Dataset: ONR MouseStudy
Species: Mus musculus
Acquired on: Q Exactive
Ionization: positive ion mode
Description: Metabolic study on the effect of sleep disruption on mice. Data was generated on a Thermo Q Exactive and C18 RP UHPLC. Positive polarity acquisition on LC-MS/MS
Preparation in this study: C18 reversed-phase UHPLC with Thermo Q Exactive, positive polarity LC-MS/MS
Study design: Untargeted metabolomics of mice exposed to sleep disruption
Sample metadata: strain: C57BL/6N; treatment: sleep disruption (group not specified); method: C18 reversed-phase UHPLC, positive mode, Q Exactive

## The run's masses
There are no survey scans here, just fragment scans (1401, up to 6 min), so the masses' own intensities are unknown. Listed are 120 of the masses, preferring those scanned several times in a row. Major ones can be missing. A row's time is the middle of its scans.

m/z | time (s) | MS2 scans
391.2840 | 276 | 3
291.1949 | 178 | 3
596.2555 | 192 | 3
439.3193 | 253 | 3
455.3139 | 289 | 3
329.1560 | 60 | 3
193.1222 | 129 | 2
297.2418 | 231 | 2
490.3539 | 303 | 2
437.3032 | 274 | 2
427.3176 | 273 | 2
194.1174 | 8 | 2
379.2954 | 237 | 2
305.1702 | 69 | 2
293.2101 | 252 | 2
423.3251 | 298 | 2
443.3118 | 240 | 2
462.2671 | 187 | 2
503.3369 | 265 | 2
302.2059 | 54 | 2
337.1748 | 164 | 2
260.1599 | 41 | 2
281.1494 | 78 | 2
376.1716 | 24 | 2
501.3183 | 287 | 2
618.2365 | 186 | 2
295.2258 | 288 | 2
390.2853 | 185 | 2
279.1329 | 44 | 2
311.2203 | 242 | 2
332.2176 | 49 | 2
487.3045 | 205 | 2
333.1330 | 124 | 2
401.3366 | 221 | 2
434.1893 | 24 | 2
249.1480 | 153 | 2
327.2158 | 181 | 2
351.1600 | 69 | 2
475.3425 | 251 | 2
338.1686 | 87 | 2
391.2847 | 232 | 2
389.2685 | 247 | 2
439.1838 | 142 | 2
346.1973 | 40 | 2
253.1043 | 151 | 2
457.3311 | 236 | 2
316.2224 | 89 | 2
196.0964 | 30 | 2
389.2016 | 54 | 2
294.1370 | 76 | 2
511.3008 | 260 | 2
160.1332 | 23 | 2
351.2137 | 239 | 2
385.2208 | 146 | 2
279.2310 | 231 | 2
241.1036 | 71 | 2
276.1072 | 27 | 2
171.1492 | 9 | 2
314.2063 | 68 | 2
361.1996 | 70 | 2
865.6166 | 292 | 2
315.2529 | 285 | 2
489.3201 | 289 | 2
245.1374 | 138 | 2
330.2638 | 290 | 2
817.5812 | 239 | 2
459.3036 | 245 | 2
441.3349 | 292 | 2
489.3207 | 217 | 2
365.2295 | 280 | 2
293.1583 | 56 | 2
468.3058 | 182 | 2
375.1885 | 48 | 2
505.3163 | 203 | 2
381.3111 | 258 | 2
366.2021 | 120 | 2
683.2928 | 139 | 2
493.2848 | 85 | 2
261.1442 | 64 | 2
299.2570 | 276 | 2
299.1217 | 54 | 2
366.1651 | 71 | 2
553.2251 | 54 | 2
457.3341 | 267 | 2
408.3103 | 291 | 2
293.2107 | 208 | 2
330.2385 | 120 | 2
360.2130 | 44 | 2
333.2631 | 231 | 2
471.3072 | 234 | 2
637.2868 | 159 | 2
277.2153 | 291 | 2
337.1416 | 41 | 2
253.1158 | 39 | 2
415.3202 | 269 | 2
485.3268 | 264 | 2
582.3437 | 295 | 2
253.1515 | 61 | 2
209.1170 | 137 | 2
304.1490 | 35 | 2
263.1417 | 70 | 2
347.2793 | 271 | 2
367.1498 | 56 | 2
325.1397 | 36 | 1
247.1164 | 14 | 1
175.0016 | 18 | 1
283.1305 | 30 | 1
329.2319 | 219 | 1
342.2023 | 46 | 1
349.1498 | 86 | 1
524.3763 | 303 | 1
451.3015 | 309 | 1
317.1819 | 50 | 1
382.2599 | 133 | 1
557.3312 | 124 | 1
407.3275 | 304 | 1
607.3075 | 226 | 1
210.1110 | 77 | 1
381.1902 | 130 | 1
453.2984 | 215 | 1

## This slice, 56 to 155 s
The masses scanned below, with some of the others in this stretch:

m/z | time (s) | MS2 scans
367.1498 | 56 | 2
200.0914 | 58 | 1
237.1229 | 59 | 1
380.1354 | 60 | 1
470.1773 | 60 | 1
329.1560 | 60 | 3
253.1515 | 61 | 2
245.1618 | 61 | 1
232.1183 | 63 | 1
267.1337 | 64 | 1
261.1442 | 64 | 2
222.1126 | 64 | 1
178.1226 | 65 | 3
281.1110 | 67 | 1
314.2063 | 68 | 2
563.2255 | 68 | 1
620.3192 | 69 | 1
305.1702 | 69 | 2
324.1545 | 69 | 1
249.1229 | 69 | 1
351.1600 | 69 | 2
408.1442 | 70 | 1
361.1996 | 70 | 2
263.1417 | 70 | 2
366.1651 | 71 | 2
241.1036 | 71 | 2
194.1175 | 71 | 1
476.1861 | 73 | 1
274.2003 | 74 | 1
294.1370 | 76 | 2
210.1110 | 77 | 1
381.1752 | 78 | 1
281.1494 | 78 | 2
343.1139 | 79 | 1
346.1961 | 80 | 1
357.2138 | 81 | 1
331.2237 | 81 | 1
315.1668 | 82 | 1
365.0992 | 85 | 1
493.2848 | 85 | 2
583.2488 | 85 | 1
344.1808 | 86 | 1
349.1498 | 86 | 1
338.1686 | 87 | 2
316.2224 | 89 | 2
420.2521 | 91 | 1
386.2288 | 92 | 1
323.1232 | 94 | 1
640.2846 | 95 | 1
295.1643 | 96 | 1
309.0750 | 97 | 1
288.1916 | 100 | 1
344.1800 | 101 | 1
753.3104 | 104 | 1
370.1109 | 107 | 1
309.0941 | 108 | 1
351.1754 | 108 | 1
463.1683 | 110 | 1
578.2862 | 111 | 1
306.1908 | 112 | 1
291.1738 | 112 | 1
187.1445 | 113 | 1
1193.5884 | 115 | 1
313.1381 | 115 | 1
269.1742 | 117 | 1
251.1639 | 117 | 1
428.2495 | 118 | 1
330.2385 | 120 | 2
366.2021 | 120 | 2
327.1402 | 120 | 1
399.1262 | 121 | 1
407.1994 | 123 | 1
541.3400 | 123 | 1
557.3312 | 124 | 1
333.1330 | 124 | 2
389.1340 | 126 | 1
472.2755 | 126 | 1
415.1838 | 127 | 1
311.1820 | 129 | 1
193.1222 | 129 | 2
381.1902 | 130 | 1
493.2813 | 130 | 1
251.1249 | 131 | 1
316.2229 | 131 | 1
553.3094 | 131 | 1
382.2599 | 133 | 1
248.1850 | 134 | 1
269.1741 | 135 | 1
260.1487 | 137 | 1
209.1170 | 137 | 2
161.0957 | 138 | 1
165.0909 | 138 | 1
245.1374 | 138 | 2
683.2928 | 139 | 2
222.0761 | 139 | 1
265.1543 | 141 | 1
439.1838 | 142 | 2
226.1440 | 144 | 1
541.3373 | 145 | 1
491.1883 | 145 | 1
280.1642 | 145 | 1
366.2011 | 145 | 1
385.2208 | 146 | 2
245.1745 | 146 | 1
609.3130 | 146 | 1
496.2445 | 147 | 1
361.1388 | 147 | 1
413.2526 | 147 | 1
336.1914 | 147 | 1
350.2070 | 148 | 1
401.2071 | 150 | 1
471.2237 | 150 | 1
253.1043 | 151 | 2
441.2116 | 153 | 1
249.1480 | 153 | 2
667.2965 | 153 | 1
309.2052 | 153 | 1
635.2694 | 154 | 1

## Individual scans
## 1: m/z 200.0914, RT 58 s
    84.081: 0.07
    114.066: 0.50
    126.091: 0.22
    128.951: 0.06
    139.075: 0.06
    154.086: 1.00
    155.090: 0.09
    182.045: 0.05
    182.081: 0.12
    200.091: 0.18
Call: Composition C9H14NO4+; not identified further.
Assigned peaks:
m/z 84.081 C5H10N+ (loss of C4H4O4)
m/z 126.091 C7H12NO+ (loss of C2H2O3)
m/z 139.075 C8H11O2+ (loss of CH3NO2)
m/z 154.086 C8H12NO2+ (loss of CH2O2)
m/z 182.081 C9H12NO3+ (loss of H2O)
m/z 200.091 precursor
Ranked candidates for C9H13NO4 [M+H]+:
1-(2-oxopropanoyl)piperidine-2-carboxylic acid, CC(=O)C(=O)N1CCCCC1C(=O)O (0.14)
something else (0.86)

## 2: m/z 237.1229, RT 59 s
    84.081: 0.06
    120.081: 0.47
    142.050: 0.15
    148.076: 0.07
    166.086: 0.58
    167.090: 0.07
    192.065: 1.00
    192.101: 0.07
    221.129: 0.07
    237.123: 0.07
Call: Composition C12H17N2O3+; not identified further.
Assigned peaks:
m/z 84.081 C5H10N+ (loss of C7H7NO3)
m/z 120.081 C8H10N+ (loss of C4H7NO3)
m/z 142.050 C6H8NO3+ (loss of C6H9N)
m/z 148.076 C9H10NO+ (loss of C3H7NO2)
m/z 166.086 C9H12NO2+ (loss of C3H5NO)
m/z 192.065 C10H10NO3+ (loss of C2H7N)
m/z 192.101 C11H14NO2+ (loss of CH3NO)
m/z 237.123 precursor

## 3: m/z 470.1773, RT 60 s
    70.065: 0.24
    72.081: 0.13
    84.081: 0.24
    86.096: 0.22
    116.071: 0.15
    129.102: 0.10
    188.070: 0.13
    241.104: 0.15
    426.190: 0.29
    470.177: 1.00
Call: Low-mass fragments fit 116.071 C5H10NO2+, 86.096 C5H12N+, 84.081 C5H10N+, 72.081 C4H10N+, 70.065 C4H8N+.

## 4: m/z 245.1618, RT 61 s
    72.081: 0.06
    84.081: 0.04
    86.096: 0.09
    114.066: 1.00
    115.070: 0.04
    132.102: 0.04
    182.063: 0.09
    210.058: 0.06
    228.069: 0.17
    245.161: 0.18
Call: Likely formula C10H20N4O3 ([M+H]+, ion C10H21N4O3+). Likely class: Carboxylic acids and derivatives.
Assigned peaks:
m/z 72.081 C4H10N+ (loss of C6H11N3O3)
m/z 84.081 C5H10N+ (loss of C5H11N3O3)
m/z 86.096 C5H12N+ (loss of C5H9N3O3)
m/z 114.066 C4H8N3O+ (loss of C6H13NO2)
m/z 132.102 C6H14NO2+ (loss of C4H7N3O)
m/z 245.161 precursor
Ranked candidates for C10H20N4O3 [M+H]+:
CCC(C)C(NC(=O)CN(C)C(=N)N)C(=O)O (0.16)
CC(C)CC(NC(=O)CN(C)C(=N)N)C(=O)O (0.11)
something else (0.73)

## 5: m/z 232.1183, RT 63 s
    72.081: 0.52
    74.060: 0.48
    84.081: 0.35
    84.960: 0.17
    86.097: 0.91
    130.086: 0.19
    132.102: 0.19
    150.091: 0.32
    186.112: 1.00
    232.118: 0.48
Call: Likely formula C10H17NO5 ([M+H]+, ion C10H18NO5+).
Assigned peaks:
m/z 72.081 C4H10N+ (loss of C6H8O5)
m/z 74.060 C3H8NO+ (loss of C7H10O4)
m/z 84.081 C5H10N+ (loss of C5H8O5)
m/z 86.097 C5H12N+ (loss of C5H6O5)
m/z 130.086 C6H12NO2+ (loss of C4H6O3)
m/z 132.102 C6H14NO2+ (loss of C4H4O3)
m/z 150.091 C9H12NO+
m/z 186.112 C9H16NO3+ (loss of CH2O2)
m/z 232.118 precursor

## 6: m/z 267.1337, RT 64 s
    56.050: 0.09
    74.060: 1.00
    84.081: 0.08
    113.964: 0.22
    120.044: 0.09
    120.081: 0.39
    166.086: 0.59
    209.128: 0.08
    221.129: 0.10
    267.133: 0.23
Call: Formula C13H18N2O4, ion [M+H]+. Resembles H-Thr-Phe-OH (c1ccccc1CC(NC(=O)C(N)C(C)O)C(=O)O) but not peak for peak; possibly an isomer.
Assigned peaks:
m/z 56.050 C3H6N+
m/z 74.060 C3H8NO+ (loss of C10H11NO3)
m/z 84.081 C5H10N+ (loss of C8H9NO4)
m/z 120.081 C8H10N+ (loss of C5H9NO4)
m/z 166.086 C9H12NO2+ (loss of C4H7NO2)
m/z 221.129 C12H17N2O2+ (loss of CH2O2)
m/z 267.133 precursor

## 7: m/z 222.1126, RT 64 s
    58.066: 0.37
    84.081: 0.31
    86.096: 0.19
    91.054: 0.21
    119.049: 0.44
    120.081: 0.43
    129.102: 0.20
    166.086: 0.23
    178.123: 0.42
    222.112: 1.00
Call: Composition C12H16NO3+; not identified further.
Assigned peaks:
m/z 58.066 C3H8N+ (loss of C9H8O3)
m/z 84.081 C5H10N+ (loss of C7H6O3)
m/z 86.096 C5H12N+ (loss of C7H4O3)
m/z 91.054 C7H7+ (loss of C5H9NO3)
m/z 119.049 C8H7O+ (loss of C4H9NO2)
m/z 120.081 C8H10N+ (loss of C4H6O3)
m/z 166.086 C9H12NO2+ (loss of C3H4O)
m/z 178.123 C11H16NO+ (loss of CO2)
m/z 222.112 precursor

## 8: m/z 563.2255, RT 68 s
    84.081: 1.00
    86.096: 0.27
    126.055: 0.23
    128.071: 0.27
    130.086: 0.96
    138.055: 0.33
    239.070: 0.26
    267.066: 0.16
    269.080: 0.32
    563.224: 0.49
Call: Best ion formula, uncertain: C27H35N2O11+. A better scan would help confirm this.
Assigned peaks:
m/z 84.081 C5H10N+
m/z 86.096 C5H12N+
m/z 126.055 C6H8NO2+
m/z 128.071 C6H10NO2+
m/z 130.086 C6H12NO2+
m/z 138.055 C7H8NO2+
m/z 239.070 C15H11O3+
m/z 267.066 C16H11O4+
m/z 269.080 C16H13O4+
m/z 563.224 precursor

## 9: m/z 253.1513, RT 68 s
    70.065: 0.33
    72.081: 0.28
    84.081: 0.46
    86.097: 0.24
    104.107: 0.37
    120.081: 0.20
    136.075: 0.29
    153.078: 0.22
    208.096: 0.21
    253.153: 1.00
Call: Likely formula C11H22N2O3 ([M+Na]+, ion C11H22N2NaO3+).
Assigned peaks:
m/z 70.065 C4H8N+ (loss of C7H14NNaO3)
m/z 72.081 C4H10N+ (loss of C7H12NNaO3)
m/z 84.081 C5H10N+ (loss of C6H12NNaO3)
m/z 86.097 C5H12N+ (loss of C6H10NNaO3)
m/z 104.107 C5H14NO+ (loss of C6H8NNaO2)
m/z 120.081 C8H10N+
m/z 136.075 C8H10NO+
m/z 153.078 C8H11NO2+•
m/z 253.153 precursor

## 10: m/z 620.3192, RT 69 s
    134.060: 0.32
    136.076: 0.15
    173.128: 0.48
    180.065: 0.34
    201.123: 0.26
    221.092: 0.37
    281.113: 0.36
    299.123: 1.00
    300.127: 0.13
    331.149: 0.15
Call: Low-mass fragments fit 136.076 C8H10NO+.

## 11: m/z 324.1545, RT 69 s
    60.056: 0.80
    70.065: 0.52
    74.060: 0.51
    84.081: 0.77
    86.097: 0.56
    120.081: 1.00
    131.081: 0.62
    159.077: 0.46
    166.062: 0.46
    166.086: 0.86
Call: Likely formula C15H21N3O5 ([M+H]+, ion C15H22N3O5+).
Assigned peaks:
m/z 70.065 C4H8N+
m/z 74.060 C3H8NO+
m/z 84.081 C5H10N+
m/z 86.097 C5H12N+
m/z 120.081 C8H10N+
m/z 131.081 C5H11N2O2+ (loss of C10H11NO3)
m/z 159.077 C6H11N2O3+ (loss of C9H11NO2)
m/z 166.062 C7H8N3O2+ (loss of C8H14O3)
m/z 166.086 C9H12NO2+ (loss of C6H10N2O3)
Ranked candidates for C15H21N3O5 [M+H]+:
Gly-Thr-Phe, CC(O)C(NC(=O)CN)C(=O)NC(Cc1ccccc1)C(=O)O (0.35)
Thr-Gly-Phe, CC(O)C(N)C(=O)NCC(=O)NC(Cc1ccccc1)C(=O)O (0.08)
something else (0.57)

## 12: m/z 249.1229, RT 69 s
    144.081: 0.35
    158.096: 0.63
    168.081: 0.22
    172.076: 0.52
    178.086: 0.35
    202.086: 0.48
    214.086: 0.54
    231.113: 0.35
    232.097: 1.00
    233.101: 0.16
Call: Composition C13H17N2O3+; not identified further.
Assigned peaks:
m/z 144.081 C10H10N+ (loss of C3H7NO3)
m/z 158.096 C11H12N+ (loss of C2H5NO3)
m/z 168.081 C12H10N+
m/z 172.076 C11H10NO+ (loss of C2H7NO2)
m/z 178.086 C10H12NO2+ (loss of C3H5NO)
m/z 202.086 C12H12NO2+ (loss of CH5NO)
m/z 214.086 C13H12NO2+ (loss of H2O + NH3)
m/z 231.113 C13H15N2O2+ (loss of H2O)
m/z 232.097 C13H14NO3+ (loss of NH3)

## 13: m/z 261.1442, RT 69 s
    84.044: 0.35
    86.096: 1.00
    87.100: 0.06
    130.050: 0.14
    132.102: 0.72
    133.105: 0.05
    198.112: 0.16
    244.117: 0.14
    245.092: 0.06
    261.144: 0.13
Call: [M+H]+, C11H20N2O5, CC(C)CC(NC(=O)CCC(N)C(=O)O)C(=O)O, gamma-Glutamylleucine [level 2] A positional isomer or stereoisomer could give the same spectrum.
Assigned peaks:
m/z 84.044 C4H6NO+ (loss of C7H15NO4)
m/z 86.096 C5H12N+ (loss of C6H9NO5)
m/z 130.050 C5H8NO3+ (loss of C6H13NO2)
m/z 132.102 C6H14NO2+ (loss of C5H7NO3)
m/z 198.112 C10H16NO3+ (loss of CH5NO2)
m/z 244.117 C11H18NO5+ (loss of NH3)
m/z 261.144 precursor

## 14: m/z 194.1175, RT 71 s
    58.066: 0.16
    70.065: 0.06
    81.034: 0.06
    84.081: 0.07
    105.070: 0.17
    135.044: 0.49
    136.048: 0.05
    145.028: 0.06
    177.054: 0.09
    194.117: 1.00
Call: Composition C11H16NO2+; not identified further.
Assigned peaks:
m/z 58.066 C3H8N+ (loss of C8H8O2)
m/z 70.065 C4H8N+ (loss of C7H8O2)
m/z 81.034 C5H5O+ (loss of C6H11NO)
m/z 84.081 C5H10N+ (loss of C6H6O2)
m/z 105.070 C8H9+ (loss of C3H7NO2)
m/z 135.044 C8H7O2+ (loss of C3H9N)
m/z 194.117 precursor

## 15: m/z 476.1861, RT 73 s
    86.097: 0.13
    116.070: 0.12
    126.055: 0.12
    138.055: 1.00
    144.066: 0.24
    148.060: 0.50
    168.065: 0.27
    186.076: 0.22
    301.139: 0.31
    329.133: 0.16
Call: C19H29N3O11, [M+H]+: (anNAM)-Ae or an isomer (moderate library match). CC(=O)NC1C2OCC(O2)C(O)C1OC(C)C(=O)NC(C)C(=O)NC(CCC(=O)O)C(=O)O.
Assigned peaks:
m/z 116.070 C5H10NO2+
m/z 126.055 C6H8NO2+
m/z 138.055 C7H8NO2+
m/z 144.066 C6H10NO3+
m/z 148.060 C5H10NO4+
m/z 168.065 C8H10NO3+
m/z 186.076 C8H12NO4+
m/z 301.139 C13H21N2O6+ (loss of C6H9NO5)
m/z 329.133 C14H21N2O7+ (loss of C5H9NO4)

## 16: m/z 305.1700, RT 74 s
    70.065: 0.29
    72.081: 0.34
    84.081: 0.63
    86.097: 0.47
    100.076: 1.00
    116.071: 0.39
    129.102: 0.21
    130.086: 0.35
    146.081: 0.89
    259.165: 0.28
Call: Likely formula C13H24N2O6 ([M+H]+, ion C13H25N2O6+).
Assigned peaks:
m/z 70.065 C4H8N+
m/z 72.081 C4H10N+
m/z 84.081 C5H10N+
m/z 86.097 C5H12N+
m/z 100.076 C5H10NO+
m/z 116.071 C5H10NO2+ (loss of C8H15NO4)
m/z 129.102 C6H13N2O+ (loss of C7H12O5)
m/z 130.086 C6H12NO2+ (loss of C7H13NO4)
m/z 146.081 C6H12NO3+ (loss of C7H13NO3)
m/z 259.165 C12H23N2O4+ (loss of CH2O2)

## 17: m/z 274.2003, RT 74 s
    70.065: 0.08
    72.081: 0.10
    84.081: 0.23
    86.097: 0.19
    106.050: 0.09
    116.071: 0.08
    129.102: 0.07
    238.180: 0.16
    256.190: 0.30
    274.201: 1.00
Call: Likely formula C14H27NO4 ([M+H]+, ion C14H28NO4+).
Assigned peaks:
m/z 70.065 C4H8N+
m/z 72.081 C4H10N+
m/z 84.081 C5H10N+ (loss of C9H18O4)
m/z 86.097 C5H12N+ (loss of C9H16O4)
m/z 106.050 C3H8NO3+ (loss of C11H20O)
m/z 116.071 C5H10NO2+ (loss of C9H18O2)
m/z 238.180 C14H24NO2+ (loss of 2 H2O)
m/z 256.190 C14H26NO3+ (loss of H2O)
m/z 274.201 precursor

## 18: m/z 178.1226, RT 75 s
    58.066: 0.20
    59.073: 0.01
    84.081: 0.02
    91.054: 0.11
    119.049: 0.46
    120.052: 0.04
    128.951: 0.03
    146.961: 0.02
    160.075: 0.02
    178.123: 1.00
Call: Composition C11H16NO+; not identified further.
Assigned peaks:
m/z 58.066 C3H8N+ (loss of C8H8O)
m/z 91.054 C7H7+ (loss of C4H9NO)
m/z 119.049 C8H7O+ (loss of C3H9N)
m/z 178.123 precursor
Ranked candidates for C11H16NO [M]+:
(3-formylphenyl)methyl-trimethylazanium, C[N+](C)(C)Cc1cccc(C=O)c1 (0.34)
(2-formylphenyl)methyl-trimethylazanium, C[N+](C)(C)Cc1ccccc1C=O (0.27)
trimethyl(phenacyl)azanium, C[N+](C)(C)CC(=O)c1ccccc1 (0.16)
(4-formylphenyl)methyl-trimethylazanium, C[N+](C)(C)Cc1ccc(C=O)cc1 (0.04)
something else (0.19)

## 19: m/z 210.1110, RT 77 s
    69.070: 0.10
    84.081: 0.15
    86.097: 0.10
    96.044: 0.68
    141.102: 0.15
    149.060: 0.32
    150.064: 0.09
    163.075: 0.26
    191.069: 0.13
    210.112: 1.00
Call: Composition C11H16NO3+; not identified further.
Assigned peaks:
m/z 69.070 C5H9+ (loss of C6H7NO3)
m/z 84.081 C5H10N+ (loss of C6H6O3)
m/z 86.097 C5H12N+ (loss of C6H4O3)
m/z 96.044 C5H6NO+ (loss of C6H10O2)
m/z 149.060 C9H9O2+ (loss of C2H7NO)
m/z 163.075 C10H11O2+ (loss of CH5NO)
m/z 210.112 precursor

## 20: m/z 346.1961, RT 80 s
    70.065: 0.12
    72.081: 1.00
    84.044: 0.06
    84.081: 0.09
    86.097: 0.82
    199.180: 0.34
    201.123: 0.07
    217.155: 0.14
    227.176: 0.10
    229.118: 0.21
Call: Likely formula C15H27N3O6 ([M+H]+, ion C15H28N3O6+).
Assigned peaks:
m/z 70.065 C4H8N+
m/z 72.081 C4H10N+
m/z 84.044 C4H6NO+
m/z 84.081 C5H10N+
m/z 86.097 C5H12N+
m/z 199.180 C11H23N2O+ (loss of C4H5NO5)
m/z 201.123 C9H17N2O3+ (loss of C6H11NO3)
m/z 217.155 C10H21N2O3+ (loss of C5H7NO3)
m/z 227.176 C12H23N2O2+ (loss of C3H5NO4)
m/z 229.118 C10H17N2O4+ (loss of C5H11NO2)

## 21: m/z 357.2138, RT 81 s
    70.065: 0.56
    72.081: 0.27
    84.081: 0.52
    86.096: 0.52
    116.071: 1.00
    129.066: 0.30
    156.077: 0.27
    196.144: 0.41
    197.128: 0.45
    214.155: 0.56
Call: Likely formula C16H28N4O5 ([M+H]+, ion C16H29N4O5+).
Assigned peaks:
m/z 70.065 C4H8N+
m/z 72.081 C4H10N+
m/z 84.081 C5H10N+
m/z 86.096 C5H12N+
m/z 116.071 C5H10NO2+
m/z 129.066 C5H9N2O2+
m/z 156.077 C6H10N3O2+
m/z 196.144 C10H18N3O+ (loss of C6H11NO4)
m/z 197.128 C10H17N2O2+ (loss of C6H12N2O3)
m/z 214.155 C10H20N3O2+ (loss of C6H9NO3)
Ranked candidates for C16H28N4O5 [M+H]+:
Gln-Ile-Pro, CCC(C)C(NC(=O)C(N)CCC(N)=O)C(=O)N1CCCC1C(=O)O (0.14)
Gln-Leu-Pro, CC(C)CC(NC(=O)C(N)CCC(N)=O)C(=O)N1CCCC1C(=O)O (0.08)
something else (0.78)

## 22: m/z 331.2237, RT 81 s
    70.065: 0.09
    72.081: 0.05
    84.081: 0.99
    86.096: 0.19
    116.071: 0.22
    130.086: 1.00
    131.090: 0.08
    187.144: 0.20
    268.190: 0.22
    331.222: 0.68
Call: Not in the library, but it fragments like Lys-C8:0 (CCCCCCCC(=O)NC(CCCCN)C(=O)O) offset by +58.0055 = +C2H2O2. Formula C16H30N2O5, [M+H]+. The link is tentative.
Assigned peaks:
m/z 70.065 C4H8N+
m/z 72.081 C4H10N+
m/z 84.081 C5H10N+
m/z 86.096 C5H12N+
m/z 116.071 C5H10NO2+
m/z 130.086 C6H12NO2+
m/z 268.190 C15H26NO3+ (loss of CH5NO2)
m/z 331.222 precursor

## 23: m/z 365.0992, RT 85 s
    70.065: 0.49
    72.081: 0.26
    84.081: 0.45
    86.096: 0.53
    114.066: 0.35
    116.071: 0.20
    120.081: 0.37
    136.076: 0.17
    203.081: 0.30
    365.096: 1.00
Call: Low-mass fragments fit 136.076 C8H10NO+, 120.081 C8H10N+, 116.071 C5H10NO2+, 86.096 C5H12N+, 84.081 C5H10N+, 72.081 C4H10N+, 70.065 C4H8N+.

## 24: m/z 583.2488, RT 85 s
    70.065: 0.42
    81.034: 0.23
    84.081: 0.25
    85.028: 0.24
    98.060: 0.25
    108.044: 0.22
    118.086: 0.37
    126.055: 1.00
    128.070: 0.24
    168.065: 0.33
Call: Candidate ion formulas, none certain: C27H39N2O12+ 0.15. Low-mass fragments fit 118.086 C5H12NO2+, 85.028 C4H5O2+, 84.081 C5H10N+, 81.034 C5H5O+, 70.065 C4H8N+.

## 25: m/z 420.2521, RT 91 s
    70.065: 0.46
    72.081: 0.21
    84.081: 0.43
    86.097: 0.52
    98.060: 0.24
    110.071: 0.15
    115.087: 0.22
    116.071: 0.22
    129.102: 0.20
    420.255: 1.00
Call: Candidate ion formulas, none certain: C19H38N3O5S+ 0.14. Low-mass fragments fit 116.071 C5H10NO2+, 115.087 C5H11N2O+, 86.097 C5H12N+, 84.081 C5H10N+, 72.081 C4H10N+, 70.065 C4H8N+.

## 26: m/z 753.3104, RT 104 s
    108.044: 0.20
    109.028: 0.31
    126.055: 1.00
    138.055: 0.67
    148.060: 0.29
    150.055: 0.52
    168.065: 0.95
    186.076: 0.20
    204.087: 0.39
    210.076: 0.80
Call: No confident match or formula.

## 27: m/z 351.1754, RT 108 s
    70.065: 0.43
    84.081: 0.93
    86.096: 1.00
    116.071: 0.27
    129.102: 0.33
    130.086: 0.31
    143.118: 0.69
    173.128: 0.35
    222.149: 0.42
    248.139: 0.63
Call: Best ion formula, uncertain: C14H27N2O8+. The call may need more than this one scan.
Assigned peaks:
m/z 70.065 C4H8N+
m/z 84.081 C5H10N+
m/z 86.096 C5H12N+
m/z 116.071 C5H10NO2+
m/z 129.102 C6H13N2O+
m/z 130.086 C6H12NO2+
m/z 143.118 C7H15N2O+
m/z 173.128 C8H17N2O2+ (loss of C6H10O6)
m/z 222.149 C13H20NO2+

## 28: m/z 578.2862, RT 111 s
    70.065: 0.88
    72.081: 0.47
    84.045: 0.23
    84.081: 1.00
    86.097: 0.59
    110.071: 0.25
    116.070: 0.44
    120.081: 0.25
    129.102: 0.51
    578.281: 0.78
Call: Low-mass fragments fit 120.081 C8H10N+, 116.070 C5H10NO2+, 86.097 C5H12N+, 84.081 C5H10N+, 84.045 C4H6NO+, 72.081 C4H10N+, 70.065 C4H8N+.

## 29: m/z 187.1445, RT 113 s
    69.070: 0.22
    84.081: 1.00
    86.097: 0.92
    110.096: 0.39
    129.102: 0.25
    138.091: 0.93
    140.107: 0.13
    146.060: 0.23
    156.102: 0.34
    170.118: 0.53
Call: Likely formula C9H18N2O2 ([M+H]+, ion C9H19N2O2+).
Assigned peaks:
m/z 69.070 C5H9+ (loss of C4H10N2O2)
m/z 84.081 C5H10N+ (loss of C4H9NO2)
m/z 86.097 C5H12N+ (loss of C4H7NO2)
m/z 110.096 C7H12N+ (loss of C2H7NO2)
m/z 129.102 C6H13N2O+ (loss of C3H6O)
m/z 138.091 C8H12NO+
m/z 140.107 C8H14NO+ (loss of CH5NO)
m/z 156.102 C8H14NO2+ (loss of CH5N)
m/z 170.118 C9H16NO2+ (loss of NH3)
Ranked candidates for C9H18N2O2 [M+H]+:
CC(=O)CC(=O)NCCCCCN (in silico) (0.10)
something else (0.90)

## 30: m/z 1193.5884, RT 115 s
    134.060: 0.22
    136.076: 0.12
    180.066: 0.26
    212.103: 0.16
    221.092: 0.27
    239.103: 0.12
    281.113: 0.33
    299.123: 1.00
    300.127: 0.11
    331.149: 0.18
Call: Low-mass fragments fit 136.076 C8H10NO+.

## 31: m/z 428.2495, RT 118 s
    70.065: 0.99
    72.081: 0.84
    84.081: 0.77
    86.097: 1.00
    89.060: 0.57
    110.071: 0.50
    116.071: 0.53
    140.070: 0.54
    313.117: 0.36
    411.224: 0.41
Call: Composition C18H38NO10+; not identified further. A better scan would help confirm this.
Assigned peaks:
m/z 89.060 C4H9O2+
m/z 411.224 C18H35O10+ (loss of NH3)

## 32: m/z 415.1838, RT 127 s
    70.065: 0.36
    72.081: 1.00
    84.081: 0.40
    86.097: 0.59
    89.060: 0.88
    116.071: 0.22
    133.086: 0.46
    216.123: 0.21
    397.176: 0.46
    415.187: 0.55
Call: Likely formula C22H26N2O6 ([M+H]+, ion C22H27N2O6+).
Assigned peaks:
m/z 70.065 C4H8N+
m/z 72.081 C4H10N+
m/z 84.081 C5H10N+
m/z 86.097 C5H12N+
m/z 116.071 C5H10NO2+
m/z 216.123 C10H18NO4+ (loss of C12H9NO2)
m/z 397.176 C22H25N2O5+ (loss of H2O)
m/z 415.187 precursor
Ranked candidates for C22H26N2O6 [M+H]+:
CC(=O)c1c(O)c(C)c(O)c2c1OC1=CC(=O)C(=C(C)NCCCCN)C(=O)C12C (0.48)
something else (0.52)

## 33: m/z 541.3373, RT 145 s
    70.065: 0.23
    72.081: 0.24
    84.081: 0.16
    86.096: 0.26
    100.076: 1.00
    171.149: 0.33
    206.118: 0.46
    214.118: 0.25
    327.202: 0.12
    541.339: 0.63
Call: Best ion formula, uncertain: C30H45N4O5+.
Assigned peaks:
m/z 70.065 C4H8N+
m/z 72.081 C4H10N+
m/z 84.081 C5H10N+
m/z 86.096 C5H12N+
m/z 100.076 C5H10NO+
m/z 171.149 C9H19N2O+
m/z 206.118 C12H16NO2+
m/z 214.118 C9H16N3O3+
m/z 327.202 C15H27N4O4+
m/z 541.339 precursor
Ranked candidates for C30H44N4O5 [M+H]+:
CC(=O)NCCCNCCCCN(CCCNC(=O)CCc1ccc(O)cc1)C(=O)CCc1ccc(O)cc1 (in silico) (0.11)
something else (0.89)

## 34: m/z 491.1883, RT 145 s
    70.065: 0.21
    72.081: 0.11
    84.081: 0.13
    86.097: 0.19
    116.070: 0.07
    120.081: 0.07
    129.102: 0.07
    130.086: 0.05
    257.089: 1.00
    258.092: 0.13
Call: Best ion formula, uncertain: C24H28N4NaO6+.
Assigned peaks:
m/z 70.065 C4H8N+
m/z 72.081 C4H10N+
m/z 84.081 C5H10N+
m/z 86.097 C5H12N+
m/z 116.070 C5H10NO2+
m/z 120.081 C8H10N+
m/z 129.102 C6H13N2O+
m/z 130.086 C6H12NO2+

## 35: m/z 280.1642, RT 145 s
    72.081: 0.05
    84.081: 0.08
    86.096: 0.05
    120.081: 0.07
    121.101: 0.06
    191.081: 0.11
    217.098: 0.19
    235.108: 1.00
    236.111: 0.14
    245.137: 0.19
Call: Best ion formula, uncertain: C14H22N3O3+.
Assigned peaks:
m/z 72.081 C4H10N+
m/z 84.081 C5H10N+ (loss of C9H12N2O3)
m/z 86.096 C5H12N+ (loss of C9H10N2O3)
m/z 120.081 C8H10N+ (loss of C6H12N2O3)
m/z 191.081 C10H11N2O2+ (loss of C4H11NO)
m/z 217.098 C12H13N2O2+
m/z 235.108 C12H15N2O3+ (loss of C2H7N)

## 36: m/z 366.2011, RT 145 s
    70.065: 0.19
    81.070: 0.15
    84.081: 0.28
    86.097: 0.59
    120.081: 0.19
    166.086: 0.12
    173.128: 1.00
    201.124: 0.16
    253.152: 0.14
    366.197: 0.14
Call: Likely formula C18H27N3O5 ([M+H]+, ion C18H28N3O5+).
Assigned peaks:
m/z 70.065 C4H8N+
m/z 81.070 C6H9+
m/z 84.081 C5H10N+
m/z 86.097 C5H12N+
m/z 120.081 C8H10N+
m/z 166.086 C9H12NO2+
m/z 173.128 C8H17N2O2+ (loss of C10H11NO3)
m/z 201.124 C9H17N2O3+ (loss of C9H11NO2)
Ranked candidates for C18H27N3O5 [M+H]+:
Ser-Ile-Phe, CCC(C)C(NC(=O)C(N)CO)C(=O)NC(Cc1ccccc1)C(=O)O (0.23)
Ser-Leu-Phe, CC(C)CC(NC(=O)C(N)CO)C(=O)NC(Cc1ccccc1)C(=O)O (0.13)
something else (0.64)

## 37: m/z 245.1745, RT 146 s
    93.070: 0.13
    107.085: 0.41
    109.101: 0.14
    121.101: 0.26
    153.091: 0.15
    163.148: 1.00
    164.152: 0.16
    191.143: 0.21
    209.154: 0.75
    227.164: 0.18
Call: Neutral losses: H2O to 227.164, 2 H2O to 209.154, 3 H2O to 191.143. Low-mass fragments fit 109.101 C8H13+.

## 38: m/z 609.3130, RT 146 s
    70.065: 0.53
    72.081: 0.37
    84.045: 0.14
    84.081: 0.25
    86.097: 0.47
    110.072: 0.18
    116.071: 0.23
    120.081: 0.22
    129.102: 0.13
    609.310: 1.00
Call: Low-mass fragments fit 129.102 C6H13N2O+, 120.081 C8H10N+, 116.071 C5H10NO2+, 86.097 C5H12N+, 84.081 C5H10N+, 84.045 C4H6NO+, 72.081 C4H10N+, 70.065 C4H8N+.

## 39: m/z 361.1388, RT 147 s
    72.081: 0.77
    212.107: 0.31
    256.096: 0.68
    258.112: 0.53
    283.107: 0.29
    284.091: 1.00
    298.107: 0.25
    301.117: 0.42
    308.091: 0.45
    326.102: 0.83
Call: Candidate ion formulas, none certain: C18H21N2O6+ 0.48. Neutral losses: H2O + NH3 to 326.102, C2H4O2 to 301.117. Low-mass fragments fit 72.081 C4H10N+.

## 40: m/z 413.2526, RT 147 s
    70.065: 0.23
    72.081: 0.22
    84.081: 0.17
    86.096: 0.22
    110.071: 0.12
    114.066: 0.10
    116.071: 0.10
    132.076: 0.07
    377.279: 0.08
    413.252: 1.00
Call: Low-mass fragments fit 116.071 C5H10NO2+, 110.071 C5H8N3+, 86.096 C5H12N+, 84.081 C5H10N+, 72.081 C4H10N+, 70.065 C4H8N+.

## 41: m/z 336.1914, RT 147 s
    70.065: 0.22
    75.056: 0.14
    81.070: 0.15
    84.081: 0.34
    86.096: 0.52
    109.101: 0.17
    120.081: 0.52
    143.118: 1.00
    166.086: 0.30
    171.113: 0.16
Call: Tentatively Gly-Leu-Phe, CC(C)CC(NC(=O)CN)C(=O)NC(Cc1ccccc1)C(=O)O or a related isomer (C17H25N3O4, [M+H]+).
Assigned peaks:
m/z 70.065 C4H8N+
m/z 75.056 C2H7N2O+
m/z 81.070 C6H9+
m/z 84.081 C5H10N+
m/z 86.096 C5H12N+
m/z 109.101 C8H13+
m/z 120.081 C8H10N+
m/z 143.118 C7H15N2O+ (loss of C10H11NO3)
m/z 166.086 C9H12NO2+ (loss of C8H14N2O2)
m/z 171.113 C8H15N2O2+ (loss of C9H11NO2)
Ranked candidates for C17H25N3O4 [M+H]+:
Gly-Leu-Phe, CC(C)CC(NC(=O)CN)C(=O)NC(Cc1ccccc1)C(=O)O (0.11)
Gly-Ile-Phe, CCC(C)C(NC(=O)CN)C(=O)NC(Cc1ccccc1)C(=O)O (0.04)
something else (0.85)

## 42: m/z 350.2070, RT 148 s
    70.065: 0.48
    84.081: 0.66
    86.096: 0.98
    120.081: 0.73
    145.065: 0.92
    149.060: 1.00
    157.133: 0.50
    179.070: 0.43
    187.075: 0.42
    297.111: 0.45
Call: Likely formula C18H27N3O4 ([M+H]+, ion C18H28N3O4+). A better scan would help confirm this.
Assigned peaks:
m/z 70.065 C4H8N+
m/z 84.081 C5H10N+
m/z 86.096 C5H12N+
m/z 120.081 C8H10N+
m/z 145.065 C10H9O+
m/z 149.060 C9H9O2+
m/z 157.133 C8H17N2O+ (loss of C10H11NO3)
m/z 179.070 C10H11O3+ (loss of C8H17N3O)
m/z 187.075 C12H11O2+ (loss of C6H17N3O2)
Ranked candidates for C18H27N3O4 [M+H]+:
Ala-Ile-Phe, CCC(C)C(NC(=O)C(C)N)C(=O)NC(Cc1ccccc1)C(=O)O (0.07)
Leu-Ala-Phe, CC(C)CC(N)C(=O)NC(C)C(=O)NC(Cc1ccccc1)C(=O)O (0.05)
something else (0.88)

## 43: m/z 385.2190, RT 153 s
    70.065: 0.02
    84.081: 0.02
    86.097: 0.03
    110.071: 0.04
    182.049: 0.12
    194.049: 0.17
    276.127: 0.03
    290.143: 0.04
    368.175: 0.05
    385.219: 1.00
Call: Low-mass fragments fit 86.097 C5H12N+, 84.081 C5H10N+, 70.065 C4H8N+.

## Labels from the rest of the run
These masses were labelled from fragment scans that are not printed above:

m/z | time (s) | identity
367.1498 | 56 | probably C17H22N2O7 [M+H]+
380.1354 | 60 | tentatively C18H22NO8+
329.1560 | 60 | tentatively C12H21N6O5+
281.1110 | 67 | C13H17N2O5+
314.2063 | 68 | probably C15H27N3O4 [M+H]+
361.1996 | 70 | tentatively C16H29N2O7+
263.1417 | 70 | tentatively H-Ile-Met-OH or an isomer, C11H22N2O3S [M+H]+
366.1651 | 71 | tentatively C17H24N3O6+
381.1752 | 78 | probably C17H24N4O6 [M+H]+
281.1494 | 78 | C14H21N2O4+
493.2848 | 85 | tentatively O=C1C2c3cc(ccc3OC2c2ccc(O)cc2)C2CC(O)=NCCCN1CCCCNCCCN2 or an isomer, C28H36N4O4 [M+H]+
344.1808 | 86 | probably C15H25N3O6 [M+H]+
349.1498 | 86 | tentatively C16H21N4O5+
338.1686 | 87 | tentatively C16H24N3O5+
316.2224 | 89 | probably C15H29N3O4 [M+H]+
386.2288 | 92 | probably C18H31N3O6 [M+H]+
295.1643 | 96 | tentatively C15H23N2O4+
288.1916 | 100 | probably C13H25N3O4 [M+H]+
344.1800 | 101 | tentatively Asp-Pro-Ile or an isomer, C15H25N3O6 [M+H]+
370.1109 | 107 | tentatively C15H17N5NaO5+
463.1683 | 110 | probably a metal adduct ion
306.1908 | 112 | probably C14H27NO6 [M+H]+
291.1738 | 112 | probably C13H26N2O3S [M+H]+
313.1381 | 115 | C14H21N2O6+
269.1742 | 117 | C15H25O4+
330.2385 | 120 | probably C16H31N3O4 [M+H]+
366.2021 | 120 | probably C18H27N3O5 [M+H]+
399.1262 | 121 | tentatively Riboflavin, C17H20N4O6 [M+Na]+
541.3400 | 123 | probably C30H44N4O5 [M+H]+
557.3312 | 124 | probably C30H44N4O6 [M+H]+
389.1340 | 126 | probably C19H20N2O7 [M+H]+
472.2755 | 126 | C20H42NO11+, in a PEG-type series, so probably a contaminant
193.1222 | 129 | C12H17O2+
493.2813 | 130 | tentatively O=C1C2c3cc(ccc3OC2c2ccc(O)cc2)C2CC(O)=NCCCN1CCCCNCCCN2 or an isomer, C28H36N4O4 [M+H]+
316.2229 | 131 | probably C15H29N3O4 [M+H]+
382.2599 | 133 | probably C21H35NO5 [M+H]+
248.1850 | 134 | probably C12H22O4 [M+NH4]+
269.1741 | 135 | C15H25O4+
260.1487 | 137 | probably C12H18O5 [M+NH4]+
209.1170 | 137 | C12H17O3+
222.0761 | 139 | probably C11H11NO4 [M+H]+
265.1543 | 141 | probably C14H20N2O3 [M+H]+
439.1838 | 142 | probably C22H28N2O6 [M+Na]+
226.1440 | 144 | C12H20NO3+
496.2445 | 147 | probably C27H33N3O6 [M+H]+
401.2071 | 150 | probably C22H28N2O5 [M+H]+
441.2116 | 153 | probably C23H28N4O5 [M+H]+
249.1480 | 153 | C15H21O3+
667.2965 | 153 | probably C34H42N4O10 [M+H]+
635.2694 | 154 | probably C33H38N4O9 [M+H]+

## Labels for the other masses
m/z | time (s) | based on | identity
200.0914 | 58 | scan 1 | C9H14NO4+
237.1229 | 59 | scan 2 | C12H17N2O3+
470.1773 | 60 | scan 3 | unknown
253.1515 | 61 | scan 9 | probably C11H22N2O3 [M+Na]+
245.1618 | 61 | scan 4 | probably C10H20N4O3 [M+H]+
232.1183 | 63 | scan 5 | probably C10H17NO5 [M+H]+
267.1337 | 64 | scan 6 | tentatively H-Thr-Phe-OH or an isomer, C13H18N2O4 [M+H]+
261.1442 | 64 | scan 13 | putatively gamma-Glutamylleucine or an isomer, C11H20N2O5 [M+H]+
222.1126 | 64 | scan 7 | C12H16NO3+
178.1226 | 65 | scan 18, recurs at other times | C11H16NO+ (perhaps background, or a peak's tail)
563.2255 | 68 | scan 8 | tentatively C27H35N2O11+
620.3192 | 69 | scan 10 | unknown
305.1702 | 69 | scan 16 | probably C13H24N2O6 [M+H]+
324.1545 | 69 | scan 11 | probably C15H21N3O5 [M+H]+
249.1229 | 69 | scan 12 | C13H17N2O3+
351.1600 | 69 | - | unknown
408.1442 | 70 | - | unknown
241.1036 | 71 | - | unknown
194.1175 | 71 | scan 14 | C11H16NO2+
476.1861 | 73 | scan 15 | tentatively (anNAM)-Ae or an isomer, C19H29N3O11 [M+H]+
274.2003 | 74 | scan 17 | probably C14H27NO4 [M+H]+
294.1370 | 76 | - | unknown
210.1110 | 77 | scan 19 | C11H16NO3+
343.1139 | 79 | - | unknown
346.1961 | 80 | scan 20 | probably C15H27N3O6 [M+H]+
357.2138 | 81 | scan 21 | probably C16H28N4O5 [M+H]+
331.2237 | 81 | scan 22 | probably C16H30N2O5 [M+H]+
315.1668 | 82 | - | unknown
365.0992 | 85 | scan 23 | unknown
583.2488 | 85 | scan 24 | unknown
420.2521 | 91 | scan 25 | unknown
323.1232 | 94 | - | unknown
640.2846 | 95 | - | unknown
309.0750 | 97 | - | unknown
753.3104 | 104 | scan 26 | unknown
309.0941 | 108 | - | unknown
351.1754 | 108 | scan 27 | tentatively C14H27N2O8+
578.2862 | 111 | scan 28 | unknown
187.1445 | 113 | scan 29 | probably C9H18N2O2 [M+H]+
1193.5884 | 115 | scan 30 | unknown
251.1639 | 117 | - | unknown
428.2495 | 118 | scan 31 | probably C18H38NO10+, in a PEG-type series, so probably a contaminant
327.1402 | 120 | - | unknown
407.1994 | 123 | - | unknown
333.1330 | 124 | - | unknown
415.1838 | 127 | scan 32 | probably C22H26N2O6 [M+H]+
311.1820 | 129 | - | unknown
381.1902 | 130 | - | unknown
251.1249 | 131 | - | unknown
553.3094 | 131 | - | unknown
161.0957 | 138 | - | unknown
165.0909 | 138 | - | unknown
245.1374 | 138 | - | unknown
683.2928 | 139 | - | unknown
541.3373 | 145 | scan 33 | tentatively C30H45N4O5+
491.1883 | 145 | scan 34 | tentatively C24H28N4NaO6+
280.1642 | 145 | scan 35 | tentatively C14H22N3O3+
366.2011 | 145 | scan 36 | probably C18H27N3O5 [M+H]+
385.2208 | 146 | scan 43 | unknown
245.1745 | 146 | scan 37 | unknown
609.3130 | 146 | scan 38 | unknown
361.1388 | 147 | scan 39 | unknown
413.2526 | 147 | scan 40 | unknown
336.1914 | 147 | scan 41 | tentatively Gly-Leu-Phe or an isomer, C17H25N3O4 [M+H]+
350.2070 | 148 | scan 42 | probably C18H27N3O4 [M+H]+
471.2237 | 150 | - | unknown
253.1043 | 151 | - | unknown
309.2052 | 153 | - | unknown